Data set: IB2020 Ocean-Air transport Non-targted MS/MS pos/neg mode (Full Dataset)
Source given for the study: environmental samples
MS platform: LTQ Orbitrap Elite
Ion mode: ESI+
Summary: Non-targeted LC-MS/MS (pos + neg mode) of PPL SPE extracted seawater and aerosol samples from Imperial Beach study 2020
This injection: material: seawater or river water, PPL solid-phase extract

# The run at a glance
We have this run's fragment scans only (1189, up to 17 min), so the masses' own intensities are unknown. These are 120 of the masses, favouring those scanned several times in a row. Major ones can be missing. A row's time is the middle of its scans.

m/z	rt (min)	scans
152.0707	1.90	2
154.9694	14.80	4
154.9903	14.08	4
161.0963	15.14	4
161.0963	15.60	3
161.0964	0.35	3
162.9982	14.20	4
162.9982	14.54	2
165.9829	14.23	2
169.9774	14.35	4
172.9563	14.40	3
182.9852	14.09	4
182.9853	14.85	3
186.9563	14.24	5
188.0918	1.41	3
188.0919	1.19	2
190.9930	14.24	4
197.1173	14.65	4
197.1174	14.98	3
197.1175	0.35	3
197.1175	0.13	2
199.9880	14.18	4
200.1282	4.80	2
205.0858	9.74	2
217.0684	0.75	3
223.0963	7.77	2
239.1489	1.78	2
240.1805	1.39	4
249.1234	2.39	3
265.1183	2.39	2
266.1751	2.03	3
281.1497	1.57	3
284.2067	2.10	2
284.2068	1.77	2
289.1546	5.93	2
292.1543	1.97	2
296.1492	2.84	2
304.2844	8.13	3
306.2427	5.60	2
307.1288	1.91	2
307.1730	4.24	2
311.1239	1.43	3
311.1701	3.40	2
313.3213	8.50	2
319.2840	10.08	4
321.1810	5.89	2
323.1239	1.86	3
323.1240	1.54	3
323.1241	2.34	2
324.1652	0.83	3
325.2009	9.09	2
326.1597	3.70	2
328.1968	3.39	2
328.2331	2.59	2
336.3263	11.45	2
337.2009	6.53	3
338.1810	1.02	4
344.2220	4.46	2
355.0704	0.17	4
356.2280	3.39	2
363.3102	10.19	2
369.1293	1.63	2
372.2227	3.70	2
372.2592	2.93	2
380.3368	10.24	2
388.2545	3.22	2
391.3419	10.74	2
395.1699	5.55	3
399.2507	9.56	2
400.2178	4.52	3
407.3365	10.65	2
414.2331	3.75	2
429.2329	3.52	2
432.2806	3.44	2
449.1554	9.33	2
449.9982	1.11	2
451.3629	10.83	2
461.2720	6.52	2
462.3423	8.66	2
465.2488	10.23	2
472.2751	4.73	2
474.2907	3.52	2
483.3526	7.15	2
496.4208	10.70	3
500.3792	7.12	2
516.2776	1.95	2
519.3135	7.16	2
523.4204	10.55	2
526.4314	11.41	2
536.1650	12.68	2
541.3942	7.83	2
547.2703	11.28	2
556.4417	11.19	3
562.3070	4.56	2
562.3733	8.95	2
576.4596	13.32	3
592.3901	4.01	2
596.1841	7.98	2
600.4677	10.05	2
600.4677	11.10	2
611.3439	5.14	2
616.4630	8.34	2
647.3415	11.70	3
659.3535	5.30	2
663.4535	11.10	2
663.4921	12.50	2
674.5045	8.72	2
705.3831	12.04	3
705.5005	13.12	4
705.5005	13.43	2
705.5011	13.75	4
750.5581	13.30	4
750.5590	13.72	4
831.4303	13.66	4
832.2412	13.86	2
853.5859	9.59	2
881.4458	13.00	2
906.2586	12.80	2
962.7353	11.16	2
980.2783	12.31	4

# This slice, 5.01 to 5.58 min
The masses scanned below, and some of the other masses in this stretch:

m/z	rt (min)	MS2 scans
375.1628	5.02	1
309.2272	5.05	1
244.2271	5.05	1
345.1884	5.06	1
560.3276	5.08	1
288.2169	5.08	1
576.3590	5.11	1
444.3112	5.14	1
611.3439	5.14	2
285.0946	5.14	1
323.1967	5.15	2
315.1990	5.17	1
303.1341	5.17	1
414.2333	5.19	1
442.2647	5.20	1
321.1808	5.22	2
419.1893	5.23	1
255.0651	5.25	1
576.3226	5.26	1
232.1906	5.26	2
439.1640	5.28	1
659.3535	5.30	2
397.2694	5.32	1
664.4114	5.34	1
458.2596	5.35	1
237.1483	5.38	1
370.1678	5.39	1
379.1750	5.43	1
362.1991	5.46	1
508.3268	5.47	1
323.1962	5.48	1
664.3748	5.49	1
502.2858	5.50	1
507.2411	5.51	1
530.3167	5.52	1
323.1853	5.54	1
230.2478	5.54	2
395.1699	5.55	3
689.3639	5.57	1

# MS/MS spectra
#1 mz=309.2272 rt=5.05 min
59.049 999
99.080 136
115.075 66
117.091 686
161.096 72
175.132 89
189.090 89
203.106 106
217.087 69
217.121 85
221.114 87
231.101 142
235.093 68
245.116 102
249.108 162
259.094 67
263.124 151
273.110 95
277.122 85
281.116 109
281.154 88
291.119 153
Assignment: Likely PPG (5), CC(O)COC(C)COC(C)COC(C)COC(C)CO or a close isomer (C15H32O6, [M+H]+). Likely class: Organooxygen compounds.
Peak assignments:
- m/z 59.049 C3H7O+
- m/z 99.080 C6H11O+
- m/z 115.075 C6H11O2+
- m/z 117.091 C6H13O2+
- m/z 161.096 C11H13O+
- m/z 175.132 C9H19O3+
Ranked candidates for C15H32O6 [M+H]+:
- PPG (5), CC(O)COC(C)COC(C)COC(C)COC(C)CO: 42%
- other: 58%

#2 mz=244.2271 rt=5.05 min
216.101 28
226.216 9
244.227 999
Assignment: C14H30NO2+; most likely C14H29NO2 as [M+H]+. No structure assigned.

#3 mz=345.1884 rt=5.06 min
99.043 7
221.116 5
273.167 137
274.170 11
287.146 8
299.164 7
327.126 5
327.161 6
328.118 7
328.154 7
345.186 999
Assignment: C15H30NaO7+; most likely C15H30O7 as [M+Na]+. No structure assigned.
Peak assignments:
- m/z 99.043 C5H7O2+
- m/z 273.167 C12H26NaO5+
- m/z 287.146 C12H24NaO6+
- m/z 345.186 precursor
Ranked candidates for C15H30O7 [M+Na]+:
- CCCCOCCOCCOCCOCCOCCC(=O)O: 26%
- CC(O)COC(C)COC(C)COC(C)COCCC(=O)O: 7%
- CC(O)COC(C)COC(C)COC(C)COC(C)C(=O)O (in silico): 6%
- other: 61%

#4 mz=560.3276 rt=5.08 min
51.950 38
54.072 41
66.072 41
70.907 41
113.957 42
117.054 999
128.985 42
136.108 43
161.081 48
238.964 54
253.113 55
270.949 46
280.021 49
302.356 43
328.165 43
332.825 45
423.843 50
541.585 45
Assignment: C24H50NO13+; most likely C24H46O13 as [M+NH4]+. No structure assigned. This scan alone may not settle the call.
Peak assignments:
- m/z 117.054 C5H9O3+
- m/z 161.081 C7H13O4+
Ranked candidates for C24H46O13 [M+NH4]+:
- CCOC(=O)CCOCCOCCOCCOCCOCCOCCOCCOCCOCC(=O)OC: 9%
- COC(=O)CCCOCCOCCOCCOCCOCCOCCOCCOCCOCC(=O)OC (in silico): 4%
- COC(=O)COCCOCCOCCOCCOCCOCCOCCOCCOCCOCC(C)=O (in silico): 3%
- other: 84%

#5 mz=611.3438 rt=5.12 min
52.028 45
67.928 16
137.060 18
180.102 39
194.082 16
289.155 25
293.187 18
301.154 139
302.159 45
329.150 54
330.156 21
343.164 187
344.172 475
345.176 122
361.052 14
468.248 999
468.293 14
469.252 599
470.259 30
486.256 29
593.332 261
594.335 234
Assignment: C33H47N4O7+; most likely C33H46N4O7 as [M+H]+. No structure assigned. Likely class: Tetrapyrroles and derivatives.
Peak assignments:
- m/z 301.154 C17H21N2O3+
- m/z 343.164 C19H23N2O4+
- m/z 344.172 C19H24N2O4+•
- m/z 468.248 C26H34N3O5+
- m/z 593.332 C33H45N4O6+
Ranked candidates for C33H46N4O7 [M+H]+:
- CCC1C(C=C2NC(Cc3[nH]c(CC4NC(=O)C(C(C)O)=C4C)c(C)c3CCC(=O)O)=C(CCC(=O)O)C2C)NC(=O)C1C: 6%
- CC=C1C(O)NC(Cc2[nH]c(C=c3[nH]c(=C(O)C4NC(=O)C(C)C4CC)c(C)c3CCC(=O)O)c(CCC(=O)O)c2C)C1C: 6%
- other: 88%

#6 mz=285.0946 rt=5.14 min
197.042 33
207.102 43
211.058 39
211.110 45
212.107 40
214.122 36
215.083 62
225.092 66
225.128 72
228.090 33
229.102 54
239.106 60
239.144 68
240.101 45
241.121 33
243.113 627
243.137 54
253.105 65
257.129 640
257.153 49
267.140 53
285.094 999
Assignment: Probably not a sample metabolite as such: calcium adduct ion, CaC11H21N2O2S+.

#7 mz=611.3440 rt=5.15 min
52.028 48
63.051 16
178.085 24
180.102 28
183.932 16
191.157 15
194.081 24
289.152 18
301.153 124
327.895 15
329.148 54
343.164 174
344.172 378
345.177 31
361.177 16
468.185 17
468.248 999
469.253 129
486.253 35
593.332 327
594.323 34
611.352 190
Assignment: C33H47N4O7+; most likely C33H46N4O7 as [M+H]+. No structure assigned. Likely class: Tetrapyrroles and derivatives.
Peak assignments:
- m/z 301.153 C17H21N2O3+
- m/z 329.148 C18H21N2O4+
- m/z 343.164 C19H23N2O4+
- m/z 344.172 C19H24N2O4+•
- m/z 468.248 C26H34N3O5+
- m/z 593.332 C33H45N4O6+

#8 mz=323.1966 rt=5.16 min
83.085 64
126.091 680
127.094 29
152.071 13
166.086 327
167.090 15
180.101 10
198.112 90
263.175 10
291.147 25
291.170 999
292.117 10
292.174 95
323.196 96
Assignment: C17H27N2O4+; most likely C17H26N2O4 as [M+H]+. No structure assigned.
Peak assignments:
- m/z 83.085 C6H11+
- m/z 126.091 C7H12NO+
- m/z 166.086 C9H12NO2+
- m/z 198.112 C10H16NO3+
- m/z 291.170 C16H23N2O3+
- m/z 323.196 precursor

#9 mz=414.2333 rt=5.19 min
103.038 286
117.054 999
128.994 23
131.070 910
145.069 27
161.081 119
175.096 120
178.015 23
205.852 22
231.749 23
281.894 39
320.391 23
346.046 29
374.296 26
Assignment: Formula candidates: C17H36NO10+ 0.87. If C17H36NO10+: fragments: 175.096 C8H15O4+, 161.081 C7H13O4+, 131.070 C6H11O3+, 117.054 C5H9O3+, 103.038 C4H7O3+.

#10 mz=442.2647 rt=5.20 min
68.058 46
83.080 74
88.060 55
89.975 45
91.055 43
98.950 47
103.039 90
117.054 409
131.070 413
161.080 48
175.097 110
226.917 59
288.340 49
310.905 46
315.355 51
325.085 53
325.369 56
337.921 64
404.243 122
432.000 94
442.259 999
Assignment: Small ions: 131.070 C6H11O3+, 117.054 C5H9O3+, 103.039 C4H7O3+. Formula candidates: C19H40NO10+ 0.11.

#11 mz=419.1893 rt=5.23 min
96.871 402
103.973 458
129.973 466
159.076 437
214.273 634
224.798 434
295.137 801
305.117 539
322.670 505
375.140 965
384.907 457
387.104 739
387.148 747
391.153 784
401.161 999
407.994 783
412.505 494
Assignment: Ion formula C17H32NaO10+; adduct and structure open. Another ion of the same compound would help confirm this.

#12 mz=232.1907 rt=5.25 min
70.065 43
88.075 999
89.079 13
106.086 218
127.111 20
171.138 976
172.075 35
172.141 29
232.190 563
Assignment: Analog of Lauryl diethanolamide (CCCCCCCCCCCC(=O)N(CCO)CCO); mass difference -56.0626, -C4H8. Ion C12H26NO3+, neutral C12H25NO3. Likely change: C4H8 fewer (shorter chain). The formula is firmer than the structure.
Peak assignments:
- m/z 70.065 C4H8N+
- m/z 88.075 C4H10NO+
- m/z 106.086 C4H12NO2+
- m/z 127.111 C8H15O+
- m/z 171.138 C10H19O2+
- m/z 232.190 precursor

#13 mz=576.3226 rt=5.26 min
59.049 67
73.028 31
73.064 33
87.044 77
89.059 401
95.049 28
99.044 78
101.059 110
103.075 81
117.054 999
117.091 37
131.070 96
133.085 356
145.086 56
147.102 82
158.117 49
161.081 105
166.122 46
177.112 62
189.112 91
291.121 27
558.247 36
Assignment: C24H50NO14+; most likely C24H46O14 as [M+NH4]+. No structure assigned. Likely class: Carboxylic acids and derivatives.
Peak assignments:
- m/z 59.049 C3H7O+
- m/z 87.044 C4H7O2+
- m/z 89.059 C4H9O2+
- m/z 99.044 C5H7O2+
- m/z 101.059 C5H9O2+
- m/z 103.075 C5H11O2+
- m/z 117.054 C5H9O3+
- m/z 131.070 C6H11O3+
- m/z 133.085 C6H13O3+
- m/z 145.086 C7H13O3+
- m/z 147.102 C7H15O3+
- m/z 158.117 C8H16NO2+
- m/z 161.081 C7H13O4+
- m/z 166.122 C10H16NO+
- m/z 177.112 C8H17O4+
- m/z 189.112 C9H17O4+
Ranked candidates for C24H46O14 [M+NH4]+:
- O=C(O)CCOCCOCCOCCOCCOCCOCCOCCOCCOCCOCCC(=O)O: 24%
- COC(=O)COCCOCCOCCOCCOCCOCCOCCOCCOCCOCC(=O)OC: 22%
- other: 54%

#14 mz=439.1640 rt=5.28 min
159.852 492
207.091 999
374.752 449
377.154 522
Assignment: Ion formula C22H24ClN6O2+; adduct and structure open. This scan alone may not settle the call.

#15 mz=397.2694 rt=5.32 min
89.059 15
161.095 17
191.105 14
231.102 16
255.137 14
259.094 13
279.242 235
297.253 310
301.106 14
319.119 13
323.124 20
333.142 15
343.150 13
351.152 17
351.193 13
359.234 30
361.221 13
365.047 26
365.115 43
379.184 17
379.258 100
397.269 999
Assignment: Ion formula probably C21H37N2O5+. This scan alone may not settle the call.
Peak assignments:
- m/z 161.095 C11H13O+
- m/z 191.105 C12H15O2+
- m/z 279.242 C17H31N2O+
- m/z 297.253 C17H33N2O2+
- m/z 379.258 C21H35N2O4+
- m/z 397.269 precursor

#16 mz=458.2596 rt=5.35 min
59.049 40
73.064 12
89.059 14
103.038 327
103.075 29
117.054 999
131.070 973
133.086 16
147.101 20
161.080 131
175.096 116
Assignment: C19H40NO11+; most likely C19H36O11 as [M+NH4]+. No structure assigned. Likely class: Carboxylic acids and derivatives.
Peak assignments:
- m/z 59.049 C3H7O+
- m/z 103.038 C4H7O3+
- m/z 117.054 C5H9O3+
- m/z 131.070 C6H11O3+
- m/z 161.080 C7H13O4+
- m/z 175.096 C8H15O4+
Ranked candidates for C19H36O11 [M+NH4]+:
- CCOC(=O)COCCOCCOCCOCCOCCOCCOCC(=O)OC (in silico): 17%
- other: 83%

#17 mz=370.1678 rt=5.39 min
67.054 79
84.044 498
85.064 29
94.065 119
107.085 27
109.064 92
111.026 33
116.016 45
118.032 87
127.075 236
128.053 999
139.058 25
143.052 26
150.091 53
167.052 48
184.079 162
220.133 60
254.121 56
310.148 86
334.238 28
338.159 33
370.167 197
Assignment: C18H28NO5S+; most likely C18H27NO5S as [M+H]+. No structure assigned.
Peak assignments:
- m/z 67.054 C5H7+
- m/z 84.044 C4H6NO+
- m/z 94.065 C6H8N+
- m/z 109.064 C7H9O+
- m/z 116.016 C4H6NOS+
- m/z 118.032 C4H8NOS+
- m/z 127.075 C7H11O2+
- m/z 128.053 C6H10NS+
- m/z 150.091 C9H12NO+
- m/z 167.052 C9H11OS+
- m/z 184.079 C9H14NOS+
- m/z 220.133 C13H18NO2+
- m/z 254.121 C13H20NO2S+
- m/z 370.167 precursor

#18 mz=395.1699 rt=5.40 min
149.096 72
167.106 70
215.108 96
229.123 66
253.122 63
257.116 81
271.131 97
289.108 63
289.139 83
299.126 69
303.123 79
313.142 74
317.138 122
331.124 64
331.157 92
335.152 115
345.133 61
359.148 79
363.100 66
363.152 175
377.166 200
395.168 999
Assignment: C20H27O8+; most likely C20H26O8 as [M+H]+. No structure assigned.
Peak assignments:
- m/z 149.096 C10H13O+
- m/z 167.106 C10H15O2+
- m/z 253.122 C17H17O2+
- m/z 257.116 C16H17O3+
- m/z 303.123 C17H19O5+
- m/z 313.142 C19H21O4+
- m/z 317.138 C18H21O5+
- m/z 345.133 C19H21O6+
- m/z 359.148 C20H23O6+
- m/z 395.168 precursor

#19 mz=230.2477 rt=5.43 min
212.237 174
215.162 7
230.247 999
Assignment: C14H32NO+; most likely C14H31NO as [M+H]+. No structure assigned. This scan alone may not settle the call.
Peak assignments:
- m/z 212.237 C14H30N+
- m/z 230.247 precursor
Ranked candidates for C14H31NO [M+H]+:
- 14-aminotetradecan-1-ol, NCCCCCCCCCCCCCCO: 25%
- 12-(dimethylamino)dodecan-6-ol, CCCCCC(O)CCCCCCN(C)C: 11%
- 1-(dimethylamino)dodecan-2-ol, CCCCCCCCCCC(O)CN(C)C: 3%
- other: 61%

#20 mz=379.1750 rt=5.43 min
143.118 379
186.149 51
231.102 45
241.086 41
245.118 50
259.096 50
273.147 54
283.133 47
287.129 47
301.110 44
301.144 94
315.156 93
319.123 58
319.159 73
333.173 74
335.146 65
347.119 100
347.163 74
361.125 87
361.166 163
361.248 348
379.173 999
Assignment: C20H27O7+; most likely C20H26O7 as [M+H]+. No structure assigned.

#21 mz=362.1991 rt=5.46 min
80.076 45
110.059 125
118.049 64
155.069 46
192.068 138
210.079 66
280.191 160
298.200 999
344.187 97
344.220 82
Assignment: Formula candidates: C17H32NO5S+ 0.54. Top candidate: [M+H]+ of C17H31NO5S. If C17H32NO5S+: fragment formulas: 344.187 C17H30NO4S+, 298.200 C16H28NO4+, 210.079 C7H16NO4S+, 192.068 C7H14NO3S+, 118.049 C4H8NO3+, 110.059 C6H8NO+.

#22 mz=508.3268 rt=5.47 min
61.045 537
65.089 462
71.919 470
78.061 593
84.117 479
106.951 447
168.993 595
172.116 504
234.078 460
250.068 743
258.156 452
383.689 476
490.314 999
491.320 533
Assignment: Ion formula probably C28H46NO7+.

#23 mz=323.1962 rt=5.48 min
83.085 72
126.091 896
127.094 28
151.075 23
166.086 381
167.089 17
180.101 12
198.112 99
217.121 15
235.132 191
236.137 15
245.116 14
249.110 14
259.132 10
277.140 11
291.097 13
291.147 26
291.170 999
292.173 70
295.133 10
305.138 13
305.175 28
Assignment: C17H27N2O4+; most likely C17H26N2O4 as [M+H]+. No structure assigned.
Peak assignments:
- m/z 83.085 C6H11+
- m/z 126.091 C7H12NO+
- m/z 166.086 C9H12NO2+
- m/z 198.112 C10H16NO3+
- m/z 235.132 C14H19O3+
- m/z 291.170 C16H23N2O3+

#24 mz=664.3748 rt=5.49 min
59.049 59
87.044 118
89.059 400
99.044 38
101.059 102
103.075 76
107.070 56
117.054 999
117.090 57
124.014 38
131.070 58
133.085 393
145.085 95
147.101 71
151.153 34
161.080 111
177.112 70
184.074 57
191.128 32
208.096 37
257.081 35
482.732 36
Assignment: C28H58NO16+; most likely C28H54O16 as [M+NH4]+. No structure assigned.
Peak assignments:
- m/z 59.049 C3H7O+
- m/z 87.044 C4H7O2+
- m/z 89.059 C4H9O2+
- m/z 101.059 C5H9O2+
- m/z 103.075 C5H11O2+
- m/z 107.070 C4H11O3+
- m/z 117.054 C5H9O3+
- m/z 117.090 C6H13O2+
- m/z 131.070 C6H11O3+
- m/z 133.085 C6H13O3+
- m/z 145.085 C7H13O3+
- m/z 147.101 C7H15O3+
- m/z 161.080 C7H13O4+
- m/z 177.112 C8H17O4+
Ranked candidates for C28H54O16 [M+NH4]+:
- COC(=O)COCCOCCOCCOCCOCCOCCOCCOCCOCCOCCOCCOCC(=O)OC: 46%
- O=C(O)CCOCCOCCOCCOCCOCCOCCOCCOCCOCCOCCOCCOCCC(=O)O: 20%
- other: 34%

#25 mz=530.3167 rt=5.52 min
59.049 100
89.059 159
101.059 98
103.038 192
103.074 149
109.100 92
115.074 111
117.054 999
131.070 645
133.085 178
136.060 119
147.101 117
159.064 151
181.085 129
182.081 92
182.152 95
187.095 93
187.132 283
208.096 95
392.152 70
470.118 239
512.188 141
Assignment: C23H48NO12+; most likely C23H44O12 as [M+NH4]+. No structure assigned. Likely class: Carboxylic acids and derivatives.
Peak assignments:
- m/z 59.049 C3H7O+
- m/z 89.059 C4H9O2+
- m/z 101.059 C5H9O2+
- m/z 103.038 C4H7O3+
- m/z 103.074 C5H11O2+
- m/z 109.100 C8H13+
- m/z 115.074 C6H11O2+
- m/z 117.054 C5H9O3+
- m/z 131.070 C6H11O3+
- m/z 133.085 C6H13O3+
- m/z 147.101 C7H15O3+
- m/z 159.064 C7H11O4+
- m/z 181.085 C10H13O3+
- m/z 182.081 C9H12NO3+
- m/z 182.152 C11H20NO+
- m/z 187.095 C9H15O4+
- m/z 187.132 C10H19O3+
- m/z 208.096 C11H14NO3+
Ranked candidates for C23H44O12 [M+NH4]+:
- COC(=O)COCCOCCOCCOCCOCCOCCOCCOCC(=O)OC(C)(C)C: 13%
- CC(C)(C)OC(=O)COCCOCCOCCOCCOCCOCCOCCOCCC(=O)O: 3%
- other: 84%

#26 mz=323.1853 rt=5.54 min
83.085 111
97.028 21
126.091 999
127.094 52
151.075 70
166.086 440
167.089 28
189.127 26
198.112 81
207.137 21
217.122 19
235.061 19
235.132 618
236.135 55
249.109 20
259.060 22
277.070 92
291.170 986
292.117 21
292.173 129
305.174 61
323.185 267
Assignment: Ion formula probably C18H27O5+. This scan alone may not settle the call. Much of the strong signal is not assigned to this ion.

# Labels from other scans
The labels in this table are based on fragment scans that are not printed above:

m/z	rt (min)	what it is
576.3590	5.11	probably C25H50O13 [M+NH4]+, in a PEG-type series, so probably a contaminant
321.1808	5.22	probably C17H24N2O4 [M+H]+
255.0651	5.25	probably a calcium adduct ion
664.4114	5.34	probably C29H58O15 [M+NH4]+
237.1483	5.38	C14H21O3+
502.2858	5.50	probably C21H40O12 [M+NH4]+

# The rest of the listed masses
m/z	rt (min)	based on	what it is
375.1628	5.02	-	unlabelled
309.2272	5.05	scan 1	likely PPG (5) or an isomer, C15H32O6 [M+H]+, usually a lab contaminant
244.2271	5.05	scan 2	probably C14H29NO2 [M+H]+
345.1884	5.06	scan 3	probably C15H30O7 [M+Na]+
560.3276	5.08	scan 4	probably C24H46O13 [M+NH4]+
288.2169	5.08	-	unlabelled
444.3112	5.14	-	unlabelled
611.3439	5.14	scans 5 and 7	probably C33H46N4O7 [M+H]+
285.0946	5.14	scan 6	probably a calcium adduct ion
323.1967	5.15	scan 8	probably C17H26N2O4 [M+H]+
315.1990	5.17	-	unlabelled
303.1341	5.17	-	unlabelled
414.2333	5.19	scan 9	unlabelled
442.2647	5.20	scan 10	unlabelled
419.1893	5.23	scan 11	probably C17H32NaO10+
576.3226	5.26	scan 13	probably C24H46O14 [M+NH4]+
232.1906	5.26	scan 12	C12H26NO3+
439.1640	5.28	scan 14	probably C22H24ClN6O2+
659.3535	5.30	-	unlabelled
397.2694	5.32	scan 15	tentatively C21H37N2O5+
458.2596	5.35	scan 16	probably C19H36O11 [M+NH4]+
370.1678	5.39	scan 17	probably C18H27NO5S [M+H]+
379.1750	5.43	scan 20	probably C20H26O7 [M+H]+
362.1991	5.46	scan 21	unlabelled
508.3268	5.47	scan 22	tentatively C28H46NO7+
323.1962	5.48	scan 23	probably C17H26N2O4 [M+H]+
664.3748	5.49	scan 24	probably C28H54O16 [M+NH4]+
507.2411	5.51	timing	probably [M+Na]+ of the molecule that gives 502.2858 (C21H40O12)
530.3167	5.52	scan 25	probably C23H44O12 [M+NH4]+
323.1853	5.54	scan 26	tentatively C18H27O5+ (the spectrum may be mixed)
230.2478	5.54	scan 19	probably C14H31NO [M+H]+
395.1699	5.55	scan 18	probably C20H26O8 [M+H]+
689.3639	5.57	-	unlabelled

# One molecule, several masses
- At 5.50 min, 2 masses probably come from one molecule, C21H40O12: 502.2858 [M+NH4]+ and 507.2411 [M+Na]+.